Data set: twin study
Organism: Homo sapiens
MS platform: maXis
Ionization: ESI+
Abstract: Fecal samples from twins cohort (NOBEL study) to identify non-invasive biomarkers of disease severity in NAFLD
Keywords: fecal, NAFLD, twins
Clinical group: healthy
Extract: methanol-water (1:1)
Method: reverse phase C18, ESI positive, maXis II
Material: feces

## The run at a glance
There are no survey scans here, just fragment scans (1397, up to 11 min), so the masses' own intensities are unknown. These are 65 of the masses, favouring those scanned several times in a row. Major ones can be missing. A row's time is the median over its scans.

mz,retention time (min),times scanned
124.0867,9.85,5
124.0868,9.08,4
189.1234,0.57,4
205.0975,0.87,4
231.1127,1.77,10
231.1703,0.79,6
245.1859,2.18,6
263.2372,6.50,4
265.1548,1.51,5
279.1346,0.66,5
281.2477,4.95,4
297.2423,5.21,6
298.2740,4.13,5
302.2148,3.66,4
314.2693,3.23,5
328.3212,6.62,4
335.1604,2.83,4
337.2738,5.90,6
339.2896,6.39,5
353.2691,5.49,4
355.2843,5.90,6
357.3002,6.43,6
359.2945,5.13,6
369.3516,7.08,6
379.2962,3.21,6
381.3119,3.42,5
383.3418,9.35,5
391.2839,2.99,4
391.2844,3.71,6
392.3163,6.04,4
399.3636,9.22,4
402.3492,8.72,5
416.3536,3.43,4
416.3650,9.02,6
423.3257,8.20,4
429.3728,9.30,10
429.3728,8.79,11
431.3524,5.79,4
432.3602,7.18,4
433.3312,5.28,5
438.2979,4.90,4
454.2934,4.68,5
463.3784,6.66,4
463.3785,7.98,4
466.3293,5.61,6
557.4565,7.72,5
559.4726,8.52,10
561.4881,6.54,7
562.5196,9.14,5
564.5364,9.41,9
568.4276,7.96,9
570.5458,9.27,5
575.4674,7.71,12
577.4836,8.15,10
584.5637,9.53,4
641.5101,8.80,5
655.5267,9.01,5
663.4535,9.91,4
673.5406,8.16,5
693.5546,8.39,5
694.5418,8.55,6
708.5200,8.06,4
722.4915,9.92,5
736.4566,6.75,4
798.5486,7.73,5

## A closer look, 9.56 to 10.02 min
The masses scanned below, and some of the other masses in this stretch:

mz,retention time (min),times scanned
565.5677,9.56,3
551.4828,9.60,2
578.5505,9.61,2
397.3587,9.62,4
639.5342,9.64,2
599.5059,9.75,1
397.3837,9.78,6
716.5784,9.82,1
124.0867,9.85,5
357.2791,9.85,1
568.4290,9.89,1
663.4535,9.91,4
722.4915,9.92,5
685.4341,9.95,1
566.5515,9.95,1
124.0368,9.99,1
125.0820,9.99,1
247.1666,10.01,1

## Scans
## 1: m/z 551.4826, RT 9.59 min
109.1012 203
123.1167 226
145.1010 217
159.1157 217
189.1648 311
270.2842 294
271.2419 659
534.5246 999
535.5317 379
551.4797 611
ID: Ion formula probably C38H63O2+.

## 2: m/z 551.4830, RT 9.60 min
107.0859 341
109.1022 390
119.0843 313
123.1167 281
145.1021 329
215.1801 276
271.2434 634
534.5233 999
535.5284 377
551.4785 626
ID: By mass alone: 123.1167 C9H15+, 107.0859 C8H11+.

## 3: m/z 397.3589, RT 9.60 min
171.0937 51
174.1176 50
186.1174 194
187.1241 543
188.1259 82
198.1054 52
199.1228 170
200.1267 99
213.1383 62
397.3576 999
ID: Ion formula probably C27H45N2+. This scan alone may not settle the call.

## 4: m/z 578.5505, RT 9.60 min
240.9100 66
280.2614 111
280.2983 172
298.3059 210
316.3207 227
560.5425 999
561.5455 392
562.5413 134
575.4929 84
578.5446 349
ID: Likely the lipid Cer 37:2;O2 (C37H71NO3, [M+H]+).
Peak assignments: 316.3207: C19H42NO2+; 560.5425: C37H70NO2+; 578.5446: C37H72NO3+ (precursor)

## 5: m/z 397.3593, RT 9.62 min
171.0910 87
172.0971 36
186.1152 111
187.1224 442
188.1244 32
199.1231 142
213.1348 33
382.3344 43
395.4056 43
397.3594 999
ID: Ion formula probably C27H45N2+. This scan alone may not settle the call.
Peak assignments: 171.0910: C11H11N2+; 186.1152: C12H14N2+•; 187.1224: C12H15N2+; 199.1231: C13H15N2+; 397.3594: C27H45N2+ (precursor)

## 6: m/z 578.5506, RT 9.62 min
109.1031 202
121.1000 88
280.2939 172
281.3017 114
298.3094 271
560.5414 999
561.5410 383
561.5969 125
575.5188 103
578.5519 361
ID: Ion formula C37H72NO3+; adduct and structure open.
Peak assignments: 298.3094: C19H40NO+; 560.5414: C37H70NO2+; 578.5519: C37H72NO3+ (precursor)

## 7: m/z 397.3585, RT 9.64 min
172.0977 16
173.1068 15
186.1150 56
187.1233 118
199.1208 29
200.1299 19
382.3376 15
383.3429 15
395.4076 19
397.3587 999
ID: Ion formula probably C27H45N2+.
Peak assignments: 173.1068: C11H13N2+; 186.1150: C12H14N2+•; 187.1233: C12H15N2+; 200.1299: C13H16N2+•; 383.3429: C26H43N2+; 397.3587: C27H45N2+ (precursor)

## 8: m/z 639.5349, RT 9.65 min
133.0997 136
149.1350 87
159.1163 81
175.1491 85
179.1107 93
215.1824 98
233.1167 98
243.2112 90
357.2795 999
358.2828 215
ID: Ion formula probably C42H71O4+.
Peak assignments: 159.1163: C12H15+; 175.1491: C13H19+; 233.1167: C14H17O3+; 243.2112: C18H27+; 357.2795: C24H37O2+

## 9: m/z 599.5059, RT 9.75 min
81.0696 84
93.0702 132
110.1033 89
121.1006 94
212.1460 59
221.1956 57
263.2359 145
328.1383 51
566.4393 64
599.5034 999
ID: By mass alone: 121.1006 C9H13+, 93.0702 C7H9+, 81.0696 C6H9+.

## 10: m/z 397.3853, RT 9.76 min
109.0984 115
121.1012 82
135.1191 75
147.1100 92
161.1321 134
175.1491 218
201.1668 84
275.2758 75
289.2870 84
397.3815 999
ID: By mass alone: 161.1321 C12H17+, 121.1012 C9H13+.

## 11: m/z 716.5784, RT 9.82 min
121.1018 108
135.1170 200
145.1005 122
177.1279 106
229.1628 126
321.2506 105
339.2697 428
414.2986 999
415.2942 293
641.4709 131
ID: By mass alone: 145.1005 C11H13+, 135.1170 C10H15+, 121.1018 C9H13+.

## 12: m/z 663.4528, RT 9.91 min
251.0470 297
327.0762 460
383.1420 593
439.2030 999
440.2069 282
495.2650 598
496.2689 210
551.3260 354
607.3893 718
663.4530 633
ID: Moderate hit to Tris(2,4-di-tert-butylphenyl)phosphate, CC(C)(C)c1ccc(OP(=O)(Oc2ccc(C(C)(C)C)cc2C(C)(C)C)Oc2ccc(C(C)(C)C)cc2C(C)(C)C)c(C(C)(C)C)c1; C42H63O4P as [M+H]+. The formula is firmer than the structure.
Peak assignments: 383.1420: C22H24O4P+; 439.2030: C26H32O4P+; 495.2650: C30H40O4P+; 551.3260: C34H48O4P+; 607.3893: C38H56O4P+; 663.4530: C42H64O4P+ (precursor)

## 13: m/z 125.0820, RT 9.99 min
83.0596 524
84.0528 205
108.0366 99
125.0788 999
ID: Ion formula C5H9N4+; adduct and structure open.
Peak assignments: 83.0596: C4H7N2+

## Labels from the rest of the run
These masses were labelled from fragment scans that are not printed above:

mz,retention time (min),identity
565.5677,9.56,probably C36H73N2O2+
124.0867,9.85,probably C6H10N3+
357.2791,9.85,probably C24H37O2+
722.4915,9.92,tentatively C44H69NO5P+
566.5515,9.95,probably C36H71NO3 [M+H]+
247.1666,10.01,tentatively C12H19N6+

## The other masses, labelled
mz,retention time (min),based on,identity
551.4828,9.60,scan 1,tentatively C38H63O2+
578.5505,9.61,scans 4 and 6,"likely Cer 37:2;O2, C37H71NO3 [M+H]+"
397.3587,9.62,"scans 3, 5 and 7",tentatively C27H45N2+
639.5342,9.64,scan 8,tentatively C42H71O4+
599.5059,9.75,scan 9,no label
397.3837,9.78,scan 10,no label
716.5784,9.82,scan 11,no label
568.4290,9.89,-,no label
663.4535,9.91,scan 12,"tentatively Tris(2,4-di-tert-butylphenyl)phosphate or an isomer, C42H63O4P [M+H]+, usually a lab contaminant"
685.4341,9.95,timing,"probably [M+Na]+ of the molecule that gives 663.4535 (tentatively Tris(2,4-di-tert-butylphenyl)phosphate or an isomer), usually a lab contaminant"
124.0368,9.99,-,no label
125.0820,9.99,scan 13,C5H9N4+

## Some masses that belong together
- At 9.91 min, 2 masses probably come from one molecule, tentatively Tris(2,4-di-tert-butylphenyl)phosphate or an isomer (C42H63O4P), usually a lab contaminant: 663.4535 [M+H]+ and 685.4341 [M+Na]+.